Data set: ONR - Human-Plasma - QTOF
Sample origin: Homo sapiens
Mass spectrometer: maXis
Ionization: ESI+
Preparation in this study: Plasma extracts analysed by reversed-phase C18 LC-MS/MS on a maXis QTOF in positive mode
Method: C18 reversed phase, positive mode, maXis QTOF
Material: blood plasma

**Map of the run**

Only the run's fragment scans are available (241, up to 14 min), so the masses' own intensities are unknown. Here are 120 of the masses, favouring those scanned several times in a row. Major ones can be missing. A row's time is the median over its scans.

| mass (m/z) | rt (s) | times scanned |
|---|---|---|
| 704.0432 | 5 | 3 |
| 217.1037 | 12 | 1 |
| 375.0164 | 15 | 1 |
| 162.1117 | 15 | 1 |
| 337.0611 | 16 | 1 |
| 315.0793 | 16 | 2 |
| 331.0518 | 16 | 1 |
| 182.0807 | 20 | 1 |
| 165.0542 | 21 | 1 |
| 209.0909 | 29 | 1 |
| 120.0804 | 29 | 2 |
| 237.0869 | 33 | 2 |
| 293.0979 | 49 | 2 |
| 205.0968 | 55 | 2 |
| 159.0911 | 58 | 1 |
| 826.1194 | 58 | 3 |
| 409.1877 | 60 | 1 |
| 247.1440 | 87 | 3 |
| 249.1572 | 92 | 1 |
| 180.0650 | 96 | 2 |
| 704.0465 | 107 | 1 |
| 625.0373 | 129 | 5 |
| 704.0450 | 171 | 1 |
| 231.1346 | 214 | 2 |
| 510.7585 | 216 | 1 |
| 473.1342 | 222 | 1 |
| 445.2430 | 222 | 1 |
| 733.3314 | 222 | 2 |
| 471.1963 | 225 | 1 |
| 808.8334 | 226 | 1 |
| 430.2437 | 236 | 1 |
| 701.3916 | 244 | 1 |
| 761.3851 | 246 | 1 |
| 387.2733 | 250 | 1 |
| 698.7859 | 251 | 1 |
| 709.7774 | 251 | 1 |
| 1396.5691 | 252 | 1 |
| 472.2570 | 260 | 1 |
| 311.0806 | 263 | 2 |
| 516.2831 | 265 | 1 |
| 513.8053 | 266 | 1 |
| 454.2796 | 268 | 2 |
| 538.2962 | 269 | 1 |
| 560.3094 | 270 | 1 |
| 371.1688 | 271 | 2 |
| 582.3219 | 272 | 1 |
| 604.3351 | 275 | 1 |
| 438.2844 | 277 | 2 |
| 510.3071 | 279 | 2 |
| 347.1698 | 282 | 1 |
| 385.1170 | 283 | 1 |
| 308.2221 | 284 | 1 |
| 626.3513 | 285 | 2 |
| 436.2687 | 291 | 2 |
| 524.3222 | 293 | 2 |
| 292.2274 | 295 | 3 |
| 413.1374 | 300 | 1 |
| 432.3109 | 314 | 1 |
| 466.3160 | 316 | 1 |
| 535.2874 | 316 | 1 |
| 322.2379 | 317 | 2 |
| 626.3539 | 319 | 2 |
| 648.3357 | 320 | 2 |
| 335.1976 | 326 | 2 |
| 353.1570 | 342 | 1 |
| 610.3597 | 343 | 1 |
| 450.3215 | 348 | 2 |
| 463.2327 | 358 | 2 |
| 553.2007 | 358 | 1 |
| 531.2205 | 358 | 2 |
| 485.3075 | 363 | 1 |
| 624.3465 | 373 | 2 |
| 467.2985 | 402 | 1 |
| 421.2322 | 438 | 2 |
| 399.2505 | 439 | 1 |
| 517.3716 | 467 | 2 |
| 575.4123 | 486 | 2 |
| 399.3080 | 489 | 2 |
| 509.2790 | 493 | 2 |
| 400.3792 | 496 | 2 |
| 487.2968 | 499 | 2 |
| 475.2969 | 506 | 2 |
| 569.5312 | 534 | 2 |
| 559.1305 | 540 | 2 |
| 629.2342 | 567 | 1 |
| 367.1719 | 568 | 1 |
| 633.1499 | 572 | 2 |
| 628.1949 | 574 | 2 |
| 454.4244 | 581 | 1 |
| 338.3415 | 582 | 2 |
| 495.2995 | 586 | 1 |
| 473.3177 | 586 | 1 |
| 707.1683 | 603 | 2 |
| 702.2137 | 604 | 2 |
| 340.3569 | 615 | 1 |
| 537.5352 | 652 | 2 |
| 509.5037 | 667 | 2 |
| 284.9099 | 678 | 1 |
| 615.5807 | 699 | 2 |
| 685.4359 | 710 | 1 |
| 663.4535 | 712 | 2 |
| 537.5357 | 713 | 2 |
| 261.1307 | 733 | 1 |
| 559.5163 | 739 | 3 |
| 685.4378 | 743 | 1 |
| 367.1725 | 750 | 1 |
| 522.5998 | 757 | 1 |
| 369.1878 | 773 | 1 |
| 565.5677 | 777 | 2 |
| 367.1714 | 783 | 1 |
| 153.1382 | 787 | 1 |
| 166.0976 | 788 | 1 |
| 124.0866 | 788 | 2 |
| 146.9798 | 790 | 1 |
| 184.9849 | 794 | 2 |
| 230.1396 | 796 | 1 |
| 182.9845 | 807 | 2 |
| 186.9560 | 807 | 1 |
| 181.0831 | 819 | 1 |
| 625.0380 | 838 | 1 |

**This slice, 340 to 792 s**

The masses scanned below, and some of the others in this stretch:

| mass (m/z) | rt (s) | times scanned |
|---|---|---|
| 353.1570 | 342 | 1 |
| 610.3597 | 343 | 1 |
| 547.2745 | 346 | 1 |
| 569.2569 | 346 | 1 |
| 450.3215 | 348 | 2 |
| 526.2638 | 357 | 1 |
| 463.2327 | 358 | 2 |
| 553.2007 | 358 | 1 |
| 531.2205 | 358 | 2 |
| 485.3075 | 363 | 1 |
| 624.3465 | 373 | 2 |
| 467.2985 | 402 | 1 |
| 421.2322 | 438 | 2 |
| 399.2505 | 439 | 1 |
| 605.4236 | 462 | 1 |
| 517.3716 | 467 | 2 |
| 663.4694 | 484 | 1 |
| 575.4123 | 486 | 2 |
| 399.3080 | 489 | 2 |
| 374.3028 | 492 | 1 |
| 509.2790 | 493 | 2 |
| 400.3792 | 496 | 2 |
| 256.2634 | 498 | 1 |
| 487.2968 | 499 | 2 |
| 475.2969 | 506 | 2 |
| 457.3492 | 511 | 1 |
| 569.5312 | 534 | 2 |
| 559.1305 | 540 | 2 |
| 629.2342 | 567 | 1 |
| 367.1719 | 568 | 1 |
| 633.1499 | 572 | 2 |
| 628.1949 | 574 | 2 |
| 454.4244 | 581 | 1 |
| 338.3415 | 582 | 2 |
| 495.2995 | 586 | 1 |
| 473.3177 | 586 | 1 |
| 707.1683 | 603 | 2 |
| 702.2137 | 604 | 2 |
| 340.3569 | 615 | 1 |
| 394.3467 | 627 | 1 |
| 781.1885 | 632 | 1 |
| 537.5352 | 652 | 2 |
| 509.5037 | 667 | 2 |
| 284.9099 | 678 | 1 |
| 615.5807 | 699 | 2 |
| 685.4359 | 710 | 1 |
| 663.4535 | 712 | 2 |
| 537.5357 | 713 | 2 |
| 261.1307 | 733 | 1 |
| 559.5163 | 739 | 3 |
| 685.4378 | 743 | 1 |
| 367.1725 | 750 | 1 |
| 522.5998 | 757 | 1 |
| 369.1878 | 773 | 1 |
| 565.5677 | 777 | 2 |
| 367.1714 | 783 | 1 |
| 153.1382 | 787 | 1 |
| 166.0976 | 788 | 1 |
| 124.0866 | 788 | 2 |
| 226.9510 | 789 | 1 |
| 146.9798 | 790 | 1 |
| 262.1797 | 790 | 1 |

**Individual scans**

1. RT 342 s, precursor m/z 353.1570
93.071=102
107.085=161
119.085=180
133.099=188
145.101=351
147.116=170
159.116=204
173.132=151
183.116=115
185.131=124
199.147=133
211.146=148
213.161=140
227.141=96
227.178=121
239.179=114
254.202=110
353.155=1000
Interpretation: Small ions: 173.132 C13H17+, 159.116 C12H15+, 147.116 C11H15+, 145.101 C11H13+, 119.085 C9H11+, 107.085 C8H11+.

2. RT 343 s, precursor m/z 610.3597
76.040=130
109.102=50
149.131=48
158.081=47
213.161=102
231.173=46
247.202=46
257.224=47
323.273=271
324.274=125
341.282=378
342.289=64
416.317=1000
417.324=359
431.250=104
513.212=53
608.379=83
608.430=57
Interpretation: Ion formula C32H52NO10+; adduct and structure open. This scan alone may not settle the call.

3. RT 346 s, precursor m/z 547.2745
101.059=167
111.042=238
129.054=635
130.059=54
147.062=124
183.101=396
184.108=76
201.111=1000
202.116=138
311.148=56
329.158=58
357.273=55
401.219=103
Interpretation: C26H43O12+; most likely C26H42O12 as [M+H]+. No structure assigned. Confidence 0.85. Likely class: Carboxylic acids and derivatives.
Possible structures for C26H42O12 [M+H]+ (probability):
- O=C(O)CCCCC(=O)OCCCCOC(=O)CCCCC(=O)OCCCCOC(=O)CCCCC(=O)O (in silico), p=0.16
- other, p=0.84
Annotated peaks:
- 101.059: C5H9O2+
- 129.054: C6H9O3+
- 183.101: C10H15O3+
- 201.111: C10H17O4+
- 311.148: C16H23O6+
- 329.158: C16H25O7+

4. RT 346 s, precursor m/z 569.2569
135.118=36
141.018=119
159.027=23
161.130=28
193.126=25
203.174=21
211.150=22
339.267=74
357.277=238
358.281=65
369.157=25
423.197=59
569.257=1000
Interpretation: Comes out with scan 3, and the two masses fit one molecule, C26H42O12, as [M+H]+ there and [M+Na]+ here. The ion is then C26H42NaO12+.
Annotated peaks:
- 141.018: C6H5O4+
- 159.027: C4H8NaO5+
- 339.267: C24H35O+
- 423.197: C20H32NaO8+
- 569.257: precursor

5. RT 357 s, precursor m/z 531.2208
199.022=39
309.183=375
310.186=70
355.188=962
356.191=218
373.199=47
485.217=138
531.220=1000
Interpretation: C26H36NaO10+; most likely C26H36O10 as [M+Na]+. No structure assigned. Confidence 0.90.
Annotated peaks:
- 199.022: C8H7O6+
- 355.188: C20H28NaO4+
- 531.220: precursor

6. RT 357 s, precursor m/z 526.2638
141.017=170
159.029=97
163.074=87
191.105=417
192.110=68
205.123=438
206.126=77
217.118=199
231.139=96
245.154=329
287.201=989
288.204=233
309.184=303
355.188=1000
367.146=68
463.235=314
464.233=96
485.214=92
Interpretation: Appears at about the same time as scan 5, and the two masses fit one molecule, C26H36O10, as [M+Na]+ there and [M+NH4]+ here. So this ion is probably C26H40NO10+.

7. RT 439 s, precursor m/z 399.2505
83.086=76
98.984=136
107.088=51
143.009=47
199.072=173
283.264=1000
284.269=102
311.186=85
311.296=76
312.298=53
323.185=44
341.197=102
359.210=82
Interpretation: Ion formula probably C18H40O7P+. Some main peaks are unassigned, so the spectrum may be mixed.

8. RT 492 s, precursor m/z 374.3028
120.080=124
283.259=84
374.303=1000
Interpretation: Ion formula probably C24H40NO2+. Confidence 0.59.
Annotated peaks:
- 120.080: C8H10N+
- 374.303: precursor

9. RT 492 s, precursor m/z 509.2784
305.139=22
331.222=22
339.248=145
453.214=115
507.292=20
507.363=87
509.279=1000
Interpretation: Ion formula probably C29H43NaO4P+. This ion alone may not settle the call.

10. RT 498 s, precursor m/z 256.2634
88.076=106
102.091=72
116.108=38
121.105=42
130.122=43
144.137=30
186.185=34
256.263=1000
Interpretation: [M+H]+ of C16H33NO; probably Palmitamide, CCCCCCCCCCCCCCCC(N)=O or a near isomer. Confidence 0.73. Likely class: Fatty Acyls.
Annotated peaks:
- 88.076: C4H10NO+
- 102.091: C5H12NO+
- 130.122: C7H16NO+
- 144.137: C8H18NO+
- 186.185: C11H24NO+ loss of C5H10
- 256.263: precursor

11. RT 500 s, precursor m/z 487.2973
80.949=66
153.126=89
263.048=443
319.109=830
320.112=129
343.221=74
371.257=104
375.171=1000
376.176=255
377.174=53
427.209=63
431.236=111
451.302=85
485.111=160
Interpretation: [M+H]+ of C29H43O4P; best candidate, uncertain: CC(C)(C)c1cc2c(c(C(C)(C)C)c1)OP(=O)(O)Oc1c(cc(C(C)(C)C)cc1C(C)(C)C)C2. Confidence 0.57. Likely class: Organic phosphoric acids and derivatives.
Possible structures for C29H43O4P [M+H]+ (probability):
- CC(C)(C)c1cc2c(c(C(C)(C)C)c1)OP(=O)(O)Oc1c(cc(C(C)(C)C)cc1C(C)(C)C)C2, p=0.57
- other, p=0.43
Annotated peaks:
- 319.109: C17H20O4P+
- 375.171: C21H28O4P+

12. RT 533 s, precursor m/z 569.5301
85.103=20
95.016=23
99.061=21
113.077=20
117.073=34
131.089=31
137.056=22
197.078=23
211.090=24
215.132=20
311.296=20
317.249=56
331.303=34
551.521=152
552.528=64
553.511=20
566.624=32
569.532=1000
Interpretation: No annotation.

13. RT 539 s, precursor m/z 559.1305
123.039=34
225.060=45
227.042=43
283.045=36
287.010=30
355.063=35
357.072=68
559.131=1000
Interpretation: Likely siloxane background ion. This scan alone may not settle the call. Confidence 0.93.

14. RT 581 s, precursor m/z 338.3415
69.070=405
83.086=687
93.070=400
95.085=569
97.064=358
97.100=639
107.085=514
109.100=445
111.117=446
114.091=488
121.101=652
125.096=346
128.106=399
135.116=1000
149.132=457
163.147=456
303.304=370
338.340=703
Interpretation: C22H44NO+; most likely C22H43NO as [M+H]+. No structure assigned. Confidence 0.96. Likely class: Fatty Acyls.
Annotated peaks:
- 69.070: C5H9+
- 83.086: C6H11+
- 93.070: C7H9+
- 95.085: C7H11+
- 97.064: C6H9O+
- 97.100: C7H13+
- 107.085: C8H11+
- 109.100: C8H13+
- 111.117: C8H15+
- 114.091: C6H12NO+
- 121.101: C9H13+
- 125.096: C8H13O+
- 128.106: C7H14NO+
- 135.116: C10H15+
- 149.132: C11H17+
- 163.147: C12H19+
- 303.304: C22H39+ loss of H2O + NH3
- 338.340: precursor

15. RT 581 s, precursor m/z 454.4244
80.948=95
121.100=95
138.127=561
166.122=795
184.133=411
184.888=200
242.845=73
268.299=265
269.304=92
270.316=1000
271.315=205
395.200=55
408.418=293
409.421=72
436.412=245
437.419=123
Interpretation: [M+H]+ of C28H55NO3; a weak lead is 10-(octadecylamino)-10-oxodecanoic acid, CCCCCCCCCCCCCCCCCCNC(=O)CCCCCCCCC(=O)O or something close to it. Confidence 0.68.
Annotated peaks:
- 138.127: C9H16N+
- 166.122: C10H16NO+
- 184.133: C10H18NO2+
- 268.299: C18H38N+
- 270.316: C18H40N+
- 408.418: C27H54NO+ loss of CH2O2
- 436.412: C28H54NO2+ loss of H2O

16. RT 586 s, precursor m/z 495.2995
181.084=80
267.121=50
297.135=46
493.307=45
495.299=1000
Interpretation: Ion formula probably C33H39N2O2+. This scan alone may not settle the call.

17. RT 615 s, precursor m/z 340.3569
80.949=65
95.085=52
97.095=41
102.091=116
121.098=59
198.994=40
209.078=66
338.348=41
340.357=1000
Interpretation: Ion formula probably C22H46NO+.

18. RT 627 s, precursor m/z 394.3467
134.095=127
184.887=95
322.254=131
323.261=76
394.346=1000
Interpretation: Ion formula C28H44N+; adduct and structure open. This scan alone may not settle the call.

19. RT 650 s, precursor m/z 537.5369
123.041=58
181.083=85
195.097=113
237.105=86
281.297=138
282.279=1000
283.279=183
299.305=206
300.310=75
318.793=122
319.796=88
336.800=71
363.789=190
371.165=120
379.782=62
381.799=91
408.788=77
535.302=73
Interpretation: [M+H]+ of C34H68N2O2; a weak lead is N-[2-(hexadecanoylamino)ethyl]hexadecanamide, CCCCCCCCCCCCCCCC(=O)NCCNC(=O)CCCCCCCCCCCCCCC or something close to it. Confidence 0.62.
Annotated peaks:
- 282.279: C18H36NO+
- 299.305: C18H39N2O+

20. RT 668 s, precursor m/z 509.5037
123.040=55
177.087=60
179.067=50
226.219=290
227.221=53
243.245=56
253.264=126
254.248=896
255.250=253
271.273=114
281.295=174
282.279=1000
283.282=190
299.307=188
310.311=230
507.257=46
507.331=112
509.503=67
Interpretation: Ion formula C32H65N2O2+; adduct and structure open. This scan alone may not settle the call.

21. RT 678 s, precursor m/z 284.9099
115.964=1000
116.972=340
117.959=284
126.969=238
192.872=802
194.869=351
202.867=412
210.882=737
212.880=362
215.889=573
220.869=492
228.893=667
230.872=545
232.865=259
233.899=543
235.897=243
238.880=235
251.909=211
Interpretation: Likely inorganic or metal-containing ion. Confidence 0.80.

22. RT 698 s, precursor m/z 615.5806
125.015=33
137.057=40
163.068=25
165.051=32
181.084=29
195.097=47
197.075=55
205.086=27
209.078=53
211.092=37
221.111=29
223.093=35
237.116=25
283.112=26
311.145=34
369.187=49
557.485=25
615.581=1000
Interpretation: Ion formula probably C38H76N2NaO2+. This ion alone may not settle the call.

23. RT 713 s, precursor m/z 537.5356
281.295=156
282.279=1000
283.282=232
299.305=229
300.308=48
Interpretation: [M+H]+ of C34H68N2O2; a weak lead is N-[2-(hexadecanoylamino)ethyl]hexadecanamide, CCCCCCCCCCCCCCCC(=O)NCCNC(=O)CCCCCCCCCCCCCCC or something close to it. Confidence 0.68. Likely class: Fatty Acyls.
Annotated peaks:
- 281.295: C18H37N2+
- 282.279: C18H36NO+
- 299.305: C18H39N2O+

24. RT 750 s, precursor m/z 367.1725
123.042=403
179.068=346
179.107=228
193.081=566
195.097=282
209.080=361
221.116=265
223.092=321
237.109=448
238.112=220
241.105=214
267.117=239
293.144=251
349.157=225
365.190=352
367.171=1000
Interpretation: C17H28NaO7+; most likely C17H28O7 as [M+Na]+. No structure assigned. This scan alone may not settle the call. Confidence 0.75.
Annotated peaks:
- 123.042: C5H8NaO2+
- 179.068: C8H12NaO3+
- 179.107: C11H15O2+
- 195.097: C9H16NaO3+
- 209.080: C11H13O4+
- 221.116: C13H17O3+
- 223.092: C10H16NaO4+
- 237.109: C11H18NaO4+
- 367.171: precursor

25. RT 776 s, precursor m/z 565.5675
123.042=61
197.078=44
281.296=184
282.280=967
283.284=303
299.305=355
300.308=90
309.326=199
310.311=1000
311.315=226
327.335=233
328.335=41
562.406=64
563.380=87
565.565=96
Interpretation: Ion formula probably C36H73N2O2+. This spectrum alone may not be enough to confirm it. Confidence 0.68.
Possible structures for C36H72N2O2 [M+H]+ (probability):
- N-[2-(hexadecanoylamino)ethyl]octadecanamide, CCCCCCCCCCCCCCCCCC(=O)NCCNC(=O)CCCCCCCCCCCCCCC, p=0.10
- CCCCCCCCCCCCCCCC(=O)NCCN(CC)C(=O)CCCCCCCCCCCCCCC (in silico), p=0.04
- other, p=0.86
Annotated peaks:
- 299.305: C18H39N2O+
- 309.326: C20H41N2+
- 310.311: C20H40NO+
- 327.335: C20H43N2O+
- 565.565: precursor

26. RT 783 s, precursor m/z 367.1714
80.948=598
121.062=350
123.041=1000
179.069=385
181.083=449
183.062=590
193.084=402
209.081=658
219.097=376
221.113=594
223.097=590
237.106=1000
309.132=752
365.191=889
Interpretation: Ion formula probably C17H28NaO7+. This spectrum alone may not be enough to confirm it. Confidence 0.60.
Annotated peaks:
- 121.062: C6H10NaO+
- 123.041: C5H8NaO2+
- 179.069: C10H11O3+
- 181.083: C8H14NaO3+
- 183.062: C7H12NaO4+
- 193.084: C9H14NaO3+
- 209.081: C11H13O4+
- 219.097: C11H16NaO3+
- 221.113: C11H18NaO3+
- 223.097: C12H15O4+

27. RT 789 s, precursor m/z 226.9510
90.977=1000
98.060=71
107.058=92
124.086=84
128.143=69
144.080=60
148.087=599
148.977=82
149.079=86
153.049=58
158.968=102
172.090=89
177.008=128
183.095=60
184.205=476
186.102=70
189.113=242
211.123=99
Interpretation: Likely salt cluster ion. This scan alone may not settle the call. Confidence 0.78.

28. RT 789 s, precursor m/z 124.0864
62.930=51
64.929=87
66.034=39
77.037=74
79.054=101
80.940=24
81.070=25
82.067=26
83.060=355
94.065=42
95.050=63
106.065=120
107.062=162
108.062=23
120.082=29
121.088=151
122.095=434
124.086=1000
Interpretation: Ion formula C6H10N3+; adduct and structure open.

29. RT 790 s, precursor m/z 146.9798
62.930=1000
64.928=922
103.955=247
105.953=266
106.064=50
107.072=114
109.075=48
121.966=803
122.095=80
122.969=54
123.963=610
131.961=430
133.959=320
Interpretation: Likely inorganic or metal-containing ion. Confidence 0.80.

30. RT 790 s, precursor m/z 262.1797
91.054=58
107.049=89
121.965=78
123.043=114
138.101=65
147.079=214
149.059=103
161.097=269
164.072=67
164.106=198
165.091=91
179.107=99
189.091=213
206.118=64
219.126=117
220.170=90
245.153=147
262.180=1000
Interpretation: Ion formula C16H24NO2+; adduct and structure open.

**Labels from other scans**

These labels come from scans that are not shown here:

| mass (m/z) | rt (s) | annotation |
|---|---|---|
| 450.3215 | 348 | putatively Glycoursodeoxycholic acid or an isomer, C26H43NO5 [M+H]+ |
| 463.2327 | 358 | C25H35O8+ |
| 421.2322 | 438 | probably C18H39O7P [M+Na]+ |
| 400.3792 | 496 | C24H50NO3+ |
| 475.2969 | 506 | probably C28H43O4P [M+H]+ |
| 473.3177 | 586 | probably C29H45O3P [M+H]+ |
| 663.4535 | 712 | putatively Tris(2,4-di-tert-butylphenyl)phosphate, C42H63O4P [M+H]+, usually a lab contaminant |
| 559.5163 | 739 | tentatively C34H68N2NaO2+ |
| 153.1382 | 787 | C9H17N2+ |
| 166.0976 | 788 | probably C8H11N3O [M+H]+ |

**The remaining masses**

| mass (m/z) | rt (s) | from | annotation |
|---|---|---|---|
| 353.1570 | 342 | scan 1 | unlabelled |
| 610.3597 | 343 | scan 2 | probably C32H52NO10+ |
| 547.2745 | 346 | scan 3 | probably C26H42O12 [M+H]+ |
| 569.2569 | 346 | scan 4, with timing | probably [M+Na]+ of the molecule that gives 547.2745 (C26H42O12) |
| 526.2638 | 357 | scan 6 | probably C26H36O10 [M+NH4]+ |
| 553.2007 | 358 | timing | probably [M+2Na-H]+ of the molecule that gives 526.2638 (C26H36O10) |
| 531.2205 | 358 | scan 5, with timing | probably [M+Na]+ of the molecule that gives 526.2638 (C26H36O10) |
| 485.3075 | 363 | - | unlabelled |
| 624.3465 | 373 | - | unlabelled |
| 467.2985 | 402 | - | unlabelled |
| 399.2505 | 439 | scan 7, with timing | probably [M+H]+ of the molecule that gives 421.2322 (C18H39O7P) |
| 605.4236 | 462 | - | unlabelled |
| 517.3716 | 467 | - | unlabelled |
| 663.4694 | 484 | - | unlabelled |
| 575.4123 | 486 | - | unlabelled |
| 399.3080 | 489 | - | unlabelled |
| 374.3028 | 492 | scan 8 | tentatively C24H40NO2+ |
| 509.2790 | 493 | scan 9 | tentatively C29H43NaO4P+ |
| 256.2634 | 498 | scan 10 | likely Palmitamide or an isomer, C16H33NO [M+H]+, usually a lab contaminant |
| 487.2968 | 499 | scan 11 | tentatively CC(C)(C)c1cc2c(c(C(C)(C)C)c1)OP(=O)(O)Oc1c(cc(C(C)(C)C)cc1C(C)(C)C)C2, C29H43O4P [M+H]+, usually a lab contaminant |
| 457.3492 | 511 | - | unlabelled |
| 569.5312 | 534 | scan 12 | unlabelled |
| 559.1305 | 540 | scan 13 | probably a siloxane background ion |
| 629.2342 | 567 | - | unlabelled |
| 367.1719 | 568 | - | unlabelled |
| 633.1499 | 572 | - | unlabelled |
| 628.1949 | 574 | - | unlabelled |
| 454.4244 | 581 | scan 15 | tentatively 10-(octadecylamino)-10-oxodecanoic acid or an isomer, C28H55NO3 [M+H]+, usually a lab contaminant |
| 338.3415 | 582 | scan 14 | probably C22H43NO [M+H]+ |
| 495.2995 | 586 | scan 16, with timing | tentatively C33H39N2O2+, though it may just be [M+Na]+ of the molecule that gives 473.3177 (C29H45O3P) |
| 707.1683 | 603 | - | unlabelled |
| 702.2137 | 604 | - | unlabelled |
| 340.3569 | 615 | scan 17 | tentatively C22H46NO+ |
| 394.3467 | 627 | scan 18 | probably C28H44N+ |
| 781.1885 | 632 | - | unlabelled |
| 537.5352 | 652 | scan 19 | tentatively N-[2-(hexadecanoylamino)ethyl]hexadecanamide or an isomer, C34H68N2O2 [M+H]+, usually a lab contaminant |
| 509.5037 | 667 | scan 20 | probably C32H65N2O2+ |
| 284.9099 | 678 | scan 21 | probably an inorganic or metal-containing ion |
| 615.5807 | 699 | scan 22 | tentatively C38H76N2NaO2+ |
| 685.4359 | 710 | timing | probably [M+Na]+ of the molecule that gives 663.4535 (putatively Tris(2,4-di-tert-butylphenyl)phosphate), usually a lab contaminant |
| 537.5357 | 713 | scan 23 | tentatively N-[2-(hexadecanoylamino)ethyl]hexadecanamide or an isomer, C34H68N2O2 [M+H]+, usually a lab contaminant |
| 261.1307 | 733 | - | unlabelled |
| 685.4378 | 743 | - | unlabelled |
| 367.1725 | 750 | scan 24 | probably C17H28O7 [M+Na]+ |
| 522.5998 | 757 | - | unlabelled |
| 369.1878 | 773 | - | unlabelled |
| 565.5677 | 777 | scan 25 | tentatively C36H73N2O2+ |
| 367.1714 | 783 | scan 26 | tentatively C17H28NaO7+ |
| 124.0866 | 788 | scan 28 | probably C6H10N3+ |
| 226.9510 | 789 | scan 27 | probably a salt cluster ion |
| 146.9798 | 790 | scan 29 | probably an inorganic or metal-containing ion |
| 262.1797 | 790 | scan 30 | probably C16H24NO2+ |

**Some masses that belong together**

- At 346 s, 2 masses probably come from one molecule, C26H42O12: 547.2745 [M+H]+ and 569.2569 [M+Na]+.
- At 357 s, 3 masses probably come from one molecule, C26H36O10: 526.2638 [M+NH4]+, 531.2205 [M+Na]+ and 553.2007 [M+2Na-H]+.
- At 438 s, 2 masses probably come from one molecule, C18H39O7P: 421.2322 [M+Na]+ and 399.2505 [M+H]+.
- At 712 s, 2 masses probably come from one molecule, putatively Tris(2,4-di-tert-butylphenyl)phosphate (C42H63O4P), usually a lab contaminant: 663.4535 [M+H]+ and 685.4359 [M+Na]+.